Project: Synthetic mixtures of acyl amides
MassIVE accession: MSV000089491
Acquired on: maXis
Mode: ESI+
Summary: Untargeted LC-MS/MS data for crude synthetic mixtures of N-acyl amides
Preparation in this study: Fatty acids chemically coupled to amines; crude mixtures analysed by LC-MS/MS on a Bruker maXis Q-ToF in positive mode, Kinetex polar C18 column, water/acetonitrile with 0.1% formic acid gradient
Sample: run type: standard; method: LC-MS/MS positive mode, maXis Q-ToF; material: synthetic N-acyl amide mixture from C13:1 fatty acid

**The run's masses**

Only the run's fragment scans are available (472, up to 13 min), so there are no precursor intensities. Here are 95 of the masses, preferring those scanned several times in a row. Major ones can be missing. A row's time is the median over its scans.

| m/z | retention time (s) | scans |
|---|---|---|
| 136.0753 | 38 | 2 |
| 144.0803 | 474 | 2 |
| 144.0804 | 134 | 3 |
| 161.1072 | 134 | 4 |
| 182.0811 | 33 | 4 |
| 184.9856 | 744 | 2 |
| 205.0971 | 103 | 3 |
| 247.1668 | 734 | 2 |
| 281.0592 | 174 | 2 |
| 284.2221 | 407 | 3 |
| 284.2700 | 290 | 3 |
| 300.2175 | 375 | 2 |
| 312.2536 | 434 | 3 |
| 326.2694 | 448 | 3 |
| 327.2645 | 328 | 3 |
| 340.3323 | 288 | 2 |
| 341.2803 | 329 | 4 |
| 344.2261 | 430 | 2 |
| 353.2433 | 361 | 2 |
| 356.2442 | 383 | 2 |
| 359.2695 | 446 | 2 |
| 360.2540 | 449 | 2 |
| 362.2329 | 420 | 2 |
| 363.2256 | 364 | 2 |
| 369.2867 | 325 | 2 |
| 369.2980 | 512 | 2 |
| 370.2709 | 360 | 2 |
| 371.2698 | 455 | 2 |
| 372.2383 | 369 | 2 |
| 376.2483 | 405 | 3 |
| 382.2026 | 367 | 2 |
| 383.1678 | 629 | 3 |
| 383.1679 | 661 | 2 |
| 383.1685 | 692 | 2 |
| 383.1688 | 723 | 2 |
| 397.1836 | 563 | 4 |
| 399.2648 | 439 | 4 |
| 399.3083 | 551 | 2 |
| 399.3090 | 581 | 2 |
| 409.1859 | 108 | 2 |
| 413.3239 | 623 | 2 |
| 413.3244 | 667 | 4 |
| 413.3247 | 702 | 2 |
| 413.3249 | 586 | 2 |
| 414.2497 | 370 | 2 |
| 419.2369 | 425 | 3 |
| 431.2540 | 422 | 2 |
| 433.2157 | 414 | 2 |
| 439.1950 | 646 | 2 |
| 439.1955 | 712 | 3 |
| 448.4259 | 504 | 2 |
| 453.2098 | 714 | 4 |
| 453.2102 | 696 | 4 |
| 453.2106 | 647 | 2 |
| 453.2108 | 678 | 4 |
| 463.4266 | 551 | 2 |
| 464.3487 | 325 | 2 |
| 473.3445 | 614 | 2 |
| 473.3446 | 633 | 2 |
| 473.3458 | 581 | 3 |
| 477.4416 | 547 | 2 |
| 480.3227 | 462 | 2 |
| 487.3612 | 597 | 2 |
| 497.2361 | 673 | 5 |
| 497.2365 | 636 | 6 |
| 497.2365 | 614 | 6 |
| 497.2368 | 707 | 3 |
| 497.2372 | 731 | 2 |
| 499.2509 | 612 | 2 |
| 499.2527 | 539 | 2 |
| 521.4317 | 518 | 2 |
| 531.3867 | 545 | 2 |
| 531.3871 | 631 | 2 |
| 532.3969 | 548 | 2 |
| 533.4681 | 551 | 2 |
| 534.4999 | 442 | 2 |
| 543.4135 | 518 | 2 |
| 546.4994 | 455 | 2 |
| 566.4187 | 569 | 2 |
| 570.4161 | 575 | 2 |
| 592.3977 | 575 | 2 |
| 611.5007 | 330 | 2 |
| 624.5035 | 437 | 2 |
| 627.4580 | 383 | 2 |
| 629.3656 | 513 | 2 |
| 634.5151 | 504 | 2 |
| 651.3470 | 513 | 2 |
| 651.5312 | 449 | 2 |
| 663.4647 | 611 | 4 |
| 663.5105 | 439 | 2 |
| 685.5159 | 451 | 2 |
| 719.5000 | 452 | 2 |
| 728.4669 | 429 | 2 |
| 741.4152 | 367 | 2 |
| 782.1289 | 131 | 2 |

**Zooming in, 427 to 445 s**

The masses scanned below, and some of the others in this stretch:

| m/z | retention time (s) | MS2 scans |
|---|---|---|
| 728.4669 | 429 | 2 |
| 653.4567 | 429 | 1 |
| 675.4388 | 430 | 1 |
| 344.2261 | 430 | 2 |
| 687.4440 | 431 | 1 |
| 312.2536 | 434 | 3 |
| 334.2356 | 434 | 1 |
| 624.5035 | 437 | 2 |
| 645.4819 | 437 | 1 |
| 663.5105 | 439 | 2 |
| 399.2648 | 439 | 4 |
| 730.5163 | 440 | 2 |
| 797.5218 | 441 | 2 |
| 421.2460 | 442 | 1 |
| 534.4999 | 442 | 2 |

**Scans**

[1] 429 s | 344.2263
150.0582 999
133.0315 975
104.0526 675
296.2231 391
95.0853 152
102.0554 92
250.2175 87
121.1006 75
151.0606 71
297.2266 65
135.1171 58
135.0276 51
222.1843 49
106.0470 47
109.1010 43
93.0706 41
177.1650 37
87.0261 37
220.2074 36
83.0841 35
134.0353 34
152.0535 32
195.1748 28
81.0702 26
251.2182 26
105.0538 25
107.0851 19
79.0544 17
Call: C18H33NO3S, seen as [M+H]+: FA 13:1 amide of methionine.
Peak formulas, by exact mass:
- 222.1843: C14H24NO+ (loss of C4H10O2S)
- 150.0582: C5H12NO2S+ (loss of C13H22O)
- 135.1171: C10H15+
- 133.0315: C5H9O2S+
- 121.1006: C9H13+
- 109.1010: C8H13+
- 107.0851: C8H11+
- 104.0526: C4H10NS+
- 102.0554: C4H8NO2+
- 95.0853: C7H11+
- 87.0261: C4H7S+
- 81.0702: C6H9+
- 79.0544: C6H7+

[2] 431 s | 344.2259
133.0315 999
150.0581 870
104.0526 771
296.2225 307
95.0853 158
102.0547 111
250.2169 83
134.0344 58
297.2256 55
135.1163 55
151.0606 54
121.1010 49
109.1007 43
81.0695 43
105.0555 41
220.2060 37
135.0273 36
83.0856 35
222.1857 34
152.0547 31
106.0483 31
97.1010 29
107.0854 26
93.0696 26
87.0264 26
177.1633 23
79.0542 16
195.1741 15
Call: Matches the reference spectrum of FA 13:1 amide of methionine: C18H33NO3S, ion [M+H]+.
Peak formulas, by exact mass:
- 296.2225: C17H30NO3+ (loss of CH4S)
- 250.2169: C16H28NO+ (loss of C2H6O2S)
- 220.2060: C15H26N+ (loss of C3H8O3S)
- 195.1741: C13H23O+ (loss of C5H11NO2S)
- 177.1633: C13H21+ (loss of C5H13NO3S)
- 150.0581: C5H12NO2S+ (loss of C13H22O)
- 135.1163: C10H15+
- 133.0315: C5H9O2S+
- 121.1010: C9H13+
- 109.1007: C8H13+
- 107.0854: C8H11+
- 104.0526: C4H10NS+
- 102.0547: C4H8NO2+
- 97.1010: C7H13+
- 95.0853: C7H11+
- 93.0696: C7H9+
- 87.0264: C4H7S+
- 83.0856: C6H11+
- 81.0695: C6H9+
- 79.0542: C6H7+

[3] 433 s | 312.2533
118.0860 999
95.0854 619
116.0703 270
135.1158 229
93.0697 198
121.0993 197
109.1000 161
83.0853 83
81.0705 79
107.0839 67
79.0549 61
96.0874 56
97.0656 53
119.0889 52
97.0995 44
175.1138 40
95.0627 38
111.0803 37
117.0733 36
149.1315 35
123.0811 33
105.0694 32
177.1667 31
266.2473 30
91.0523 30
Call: Composition C18H34NO3+; not identified further.
Peak formulas, by exact mass:
- 135.1158: C10H15+ (loss of C8H19NO3)
- 118.0860: C5H12NO2+ (loss of C13H22O)
- 116.0703: C5H10NO2+ (loss of C13H24O)
- 109.1000: C8H13+
- 95.0854: C7H11+
- 93.0697: C7H9+
- 83.0853: C6H11+
- 81.0705: C6H9+
- 79.0549: C6H7+

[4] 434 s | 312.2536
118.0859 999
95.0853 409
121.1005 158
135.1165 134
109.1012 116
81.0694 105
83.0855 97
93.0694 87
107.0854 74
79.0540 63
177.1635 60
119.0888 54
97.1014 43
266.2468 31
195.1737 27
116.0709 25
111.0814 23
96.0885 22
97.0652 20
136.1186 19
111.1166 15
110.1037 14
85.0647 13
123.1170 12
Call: Composition C18H34NO3+; not identified further. Likely class: Carboxylic acids and derivatives.
Peak formulas, by exact mass:
- 177.1635: C13H21+ (loss of C5H13NO3)
- 135.1165: C10H15+ (loss of C8H19NO3)
- 121.1005: C9H13+ (loss of C9H21NO3)
- 118.0859: C5H12NO2+ (loss of C13H22O)
- 109.1012: C8H13+
- 107.0854: C8H11+
- 97.1014: C7H13+
- 95.0853: C7H11+
- 93.0694: C7H9+
- 83.0855: C6H11+
- 81.0694: C6H9+
- 79.0540: C6H7+

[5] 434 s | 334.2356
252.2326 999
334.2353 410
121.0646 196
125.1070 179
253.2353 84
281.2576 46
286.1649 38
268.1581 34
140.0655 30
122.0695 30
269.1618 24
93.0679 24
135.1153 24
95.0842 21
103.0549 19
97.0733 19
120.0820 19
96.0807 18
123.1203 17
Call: Ion C18H33NNaO3+, likely [M+Na]+ of C18H33NO3; structure open. This ion alone may not settle the call.
Peak formulas, by exact mass:
- 334.2353: C18H33NNaO3+ precursor
- 252.2326: C16H30NO+ (loss of C2H3NaO2)
- 121.0646: C8H9O+

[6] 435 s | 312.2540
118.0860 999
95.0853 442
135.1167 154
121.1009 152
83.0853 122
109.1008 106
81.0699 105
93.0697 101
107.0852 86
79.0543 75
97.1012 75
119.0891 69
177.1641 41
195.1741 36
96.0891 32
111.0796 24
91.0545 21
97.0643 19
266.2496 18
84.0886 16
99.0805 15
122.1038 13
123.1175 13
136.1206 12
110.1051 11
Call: Elutes with scan 5, and together they fit one molecule, C18H33NO3, as [M+Na]+ there and [M+H]+ here. That would make the ion C18H34NO3+.
Peak formulas, by exact mass:
- 177.1641: C13H21+ (loss of C5H13NO3)
- 135.1167: C10H15+ (loss of C8H19NO3)
- 121.1009: C9H13+ (loss of C9H21NO3)
- 118.0860: C5H12NO2+ (loss of C13H22O)
- 109.1008: C8H13+
- 107.0852: C8H11+
- 97.1012: C7H13+
- 95.0853: C7H11+
- 93.0697: C7H9+
- 83.0853: C6H11+
- 81.0699: C6H9+
- 79.0543: C6H7+

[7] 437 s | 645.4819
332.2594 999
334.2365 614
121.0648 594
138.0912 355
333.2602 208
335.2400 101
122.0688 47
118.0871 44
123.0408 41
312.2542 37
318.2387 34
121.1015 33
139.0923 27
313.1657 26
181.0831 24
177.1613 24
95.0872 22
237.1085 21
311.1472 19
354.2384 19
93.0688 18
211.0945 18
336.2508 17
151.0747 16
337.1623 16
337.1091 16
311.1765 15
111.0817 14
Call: Comes out with scan 5, and together they fit one molecule, C18H33NO3, as [M+Na]+ there and [2M+Na]+ here. That would make the ion C36H66N2NaO6+.
Peak formulas, by exact mass:
- 334.2365: C20H32NO3+
- 138.0912: C8H12NO+
- 123.0408: C5H8NaO2+
- 121.0648: C8H9O+

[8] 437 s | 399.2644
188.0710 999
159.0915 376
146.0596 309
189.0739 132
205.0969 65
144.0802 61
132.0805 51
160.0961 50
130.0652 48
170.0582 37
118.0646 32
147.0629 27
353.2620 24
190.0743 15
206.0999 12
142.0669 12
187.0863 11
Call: Composition C24H35N2O3+; not identified further.
Peak formulas, by exact mass:
- 205.0969: C11H13N2O2+ (loss of C13H22O)
- 188.0710: C11H10NO2+
- 159.0915: C10H11N2+
- 146.0596: C9H8NO+
- 144.0802: C10H10N+
- 132.0805: C9H10N+
- 130.0652: C9H8N+

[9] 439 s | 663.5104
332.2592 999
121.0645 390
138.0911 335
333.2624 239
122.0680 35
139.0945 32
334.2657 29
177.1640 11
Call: The ion at 332.2592 would be the monomer if this is a proton-bound dimer. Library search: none. No formula scored well. Small ions: 138.0911 C8H12NO+, 121.0645 C8H9O+.

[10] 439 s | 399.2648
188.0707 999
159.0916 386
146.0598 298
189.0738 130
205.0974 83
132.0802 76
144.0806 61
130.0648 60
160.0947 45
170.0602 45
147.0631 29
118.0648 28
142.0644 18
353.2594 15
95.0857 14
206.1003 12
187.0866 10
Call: Composition C24H35N2O3+; not identified further. Likely class: Carboxylic acids and derivatives.
Peak formulas, by exact mass:
- 205.0974: C11H13N2O2+ (loss of C13H22O)
- 188.0707: C11H10NO2+
- 170.0602: C11H8NO+
- 159.0916: C10H11N2+
- 146.0598: C9H8NO+
- 144.0806: C10H10N+
- 132.0802: C9H10N+
- 130.0648: C9H8N+

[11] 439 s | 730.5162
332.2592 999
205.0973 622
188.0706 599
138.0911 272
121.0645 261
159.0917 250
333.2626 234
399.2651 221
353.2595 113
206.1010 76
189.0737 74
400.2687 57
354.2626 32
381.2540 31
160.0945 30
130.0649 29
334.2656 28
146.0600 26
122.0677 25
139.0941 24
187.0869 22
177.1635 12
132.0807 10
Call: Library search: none. No formula scored well. Small ions: 159.0917 C10H11N2+, 138.0911 C8H12NO+, 121.0645 C8H9O+.

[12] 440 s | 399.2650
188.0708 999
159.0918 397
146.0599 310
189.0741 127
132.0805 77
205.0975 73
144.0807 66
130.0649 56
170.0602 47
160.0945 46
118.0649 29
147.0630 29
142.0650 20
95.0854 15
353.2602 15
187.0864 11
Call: Composition C24H35N2O3+; not identified further.
Peak formulas, by exact mass:
- 205.0975: C11H13N2O2+ (loss of C13H22O)
- 188.0708: C11H10NO2+
- 170.0602: C11H8NO+
- 159.0918: C10H11N2+
- 146.0599: C9H8NO+
- 144.0807: C10H10N+
- 132.0805: C9H10N+
- 130.0649: C9H8N+

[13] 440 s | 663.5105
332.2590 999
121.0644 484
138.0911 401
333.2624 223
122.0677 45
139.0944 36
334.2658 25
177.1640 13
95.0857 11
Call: Composition C42H67N2O4+; not identified further.
Peak formulas, by exact mass:
- 332.2590: C21H34NO2+
- 138.0911: C8H12NO+
- 121.0644: C8H9O+

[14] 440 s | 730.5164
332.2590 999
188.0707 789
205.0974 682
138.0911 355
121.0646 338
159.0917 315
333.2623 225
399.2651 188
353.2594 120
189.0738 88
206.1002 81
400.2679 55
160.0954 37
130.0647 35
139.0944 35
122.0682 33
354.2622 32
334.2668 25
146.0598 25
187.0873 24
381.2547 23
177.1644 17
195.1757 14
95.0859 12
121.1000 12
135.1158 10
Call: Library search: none. No formula scored well. Small ions: 159.0917 C10H11N2+, 138.0911 C8H12NO+, 121.0646 C8H9O+.

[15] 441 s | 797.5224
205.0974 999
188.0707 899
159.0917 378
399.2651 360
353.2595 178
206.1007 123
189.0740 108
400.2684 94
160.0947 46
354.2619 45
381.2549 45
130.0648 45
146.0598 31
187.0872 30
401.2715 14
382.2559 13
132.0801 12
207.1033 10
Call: Ion C48H69N4O6+, likely [2M+H]+ of C24H34N2O3; structure open. This ion alone may not settle the call.
Peak formulas, by exact mass:
- 381.2549: C29H33+
- 353.2595: C23H33N2O+
- 205.0974: C11H13N2O2+
- 188.0707: C11H10NO2+
- 159.0917: C10H11N2+
- 130.0648: C9H8N+

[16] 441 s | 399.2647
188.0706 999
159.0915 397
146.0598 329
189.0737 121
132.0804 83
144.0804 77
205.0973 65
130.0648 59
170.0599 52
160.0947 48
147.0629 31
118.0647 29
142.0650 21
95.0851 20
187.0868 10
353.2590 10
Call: Appears at about the same time as scan 15, and the two masses fit one molecule, C24H34N2O3, as [2M+H]+ there and [M+H]+ here. That would make the ion C24H35N2O3+.
Peak formulas, by exact mass:
- 205.0973: C11H13N2O2+ (loss of C13H22O)
- 188.0706: C11H10NO2+
- 170.0599: C11H8NO+
- 159.0915: C10H11N2+
- 146.0598: C9H8NO+
- 144.0804: C10H10N+
- 132.0804: C9H10N+
- 130.0648: C9H8N+

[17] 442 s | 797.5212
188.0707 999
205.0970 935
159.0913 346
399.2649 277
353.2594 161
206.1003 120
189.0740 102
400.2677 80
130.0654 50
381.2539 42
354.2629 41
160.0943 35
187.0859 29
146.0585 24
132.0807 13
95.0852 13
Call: Ion C48H69N4O6+, likely [2M+H]+ of C24H34N2O3; structure open. This ion alone may not settle the call.
Peak formulas, by exact mass:
- 399.2649: C24H35N2O3+
- 381.2539: C24H33N2O2+
- 353.2594: C23H33N2O+
- 205.0970: C11H13N2O2+
- 188.0707: C11H10NO2+
- 159.0913: C10H11N2+
- 130.0654: C9H8N+

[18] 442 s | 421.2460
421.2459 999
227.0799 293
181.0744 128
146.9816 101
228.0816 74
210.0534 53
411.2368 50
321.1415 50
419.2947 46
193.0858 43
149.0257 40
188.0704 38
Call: Comes out with scan 15, and the two masses fit one molecule, C24H34N2O3, as [2M+H]+ there and [M+Na]+ here. So this ion is probably C24H34N2NaO3+.
Peak formulas, by exact mass:
- 421.2459: C24H34N2NaO3+ precursor
- 227.0799: C13H11N2O2+ (loss of C11H23NaO)
- 210.0534: C13H8NO2+
- 193.0858: C11H13O3+
- 188.0704: C11H10NO2+

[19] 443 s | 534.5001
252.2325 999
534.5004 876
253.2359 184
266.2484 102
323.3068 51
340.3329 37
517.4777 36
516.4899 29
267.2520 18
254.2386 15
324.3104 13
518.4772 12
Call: Ion formula probably C33H64N3O2+.
Peak formulas, by exact mass:
- 534.5004: C33H64N3O2+ precursor
- 266.2484: C17H32NO+
- 252.2325: C16H30NO+

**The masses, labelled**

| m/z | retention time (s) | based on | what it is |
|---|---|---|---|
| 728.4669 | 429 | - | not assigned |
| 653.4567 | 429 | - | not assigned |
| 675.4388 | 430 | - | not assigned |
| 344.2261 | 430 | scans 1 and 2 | putatively FA 13:1 amide of methionine, C18H33NO3S [M+H]+ |
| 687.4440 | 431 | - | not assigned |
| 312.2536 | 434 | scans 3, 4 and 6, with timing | probably [M+H]+ of the molecule that gives 334.2356 (C18H33NO3) |
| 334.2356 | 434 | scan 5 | probably C18H33NO3 [M+Na]+ |
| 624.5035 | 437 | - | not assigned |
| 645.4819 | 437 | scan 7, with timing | probably [2M+Na]+ of the molecule that gives 334.2356 (C18H33NO3) |
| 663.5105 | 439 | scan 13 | C42H67N2O4+ |
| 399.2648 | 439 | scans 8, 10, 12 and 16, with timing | probably [M+H]+ of the molecule that gives 421.2460 (C24H34N2O3) |
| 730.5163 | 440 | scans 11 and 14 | not assigned |
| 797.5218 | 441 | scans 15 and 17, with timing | probably [2M+H]+ of the molecule that gives 421.2460 (C24H34N2O3) |
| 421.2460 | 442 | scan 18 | probably C24H34N2O3 [M+Na]+ |
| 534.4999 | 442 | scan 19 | tentatively C33H64N3O2+ |

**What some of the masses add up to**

- At 434 s, 3 masses probably come from one molecule, C18H33NO3: 334.2356 [M+Na]+, 312.2536 [M+H]+ and 645.4819 [2M+Na]+.
- At 442 s, 3 masses probably come from one molecule, C24H34N2O3: 421.2460 [M+Na]+, 399.2648 [M+H]+ and 797.5218 [2M+H]+.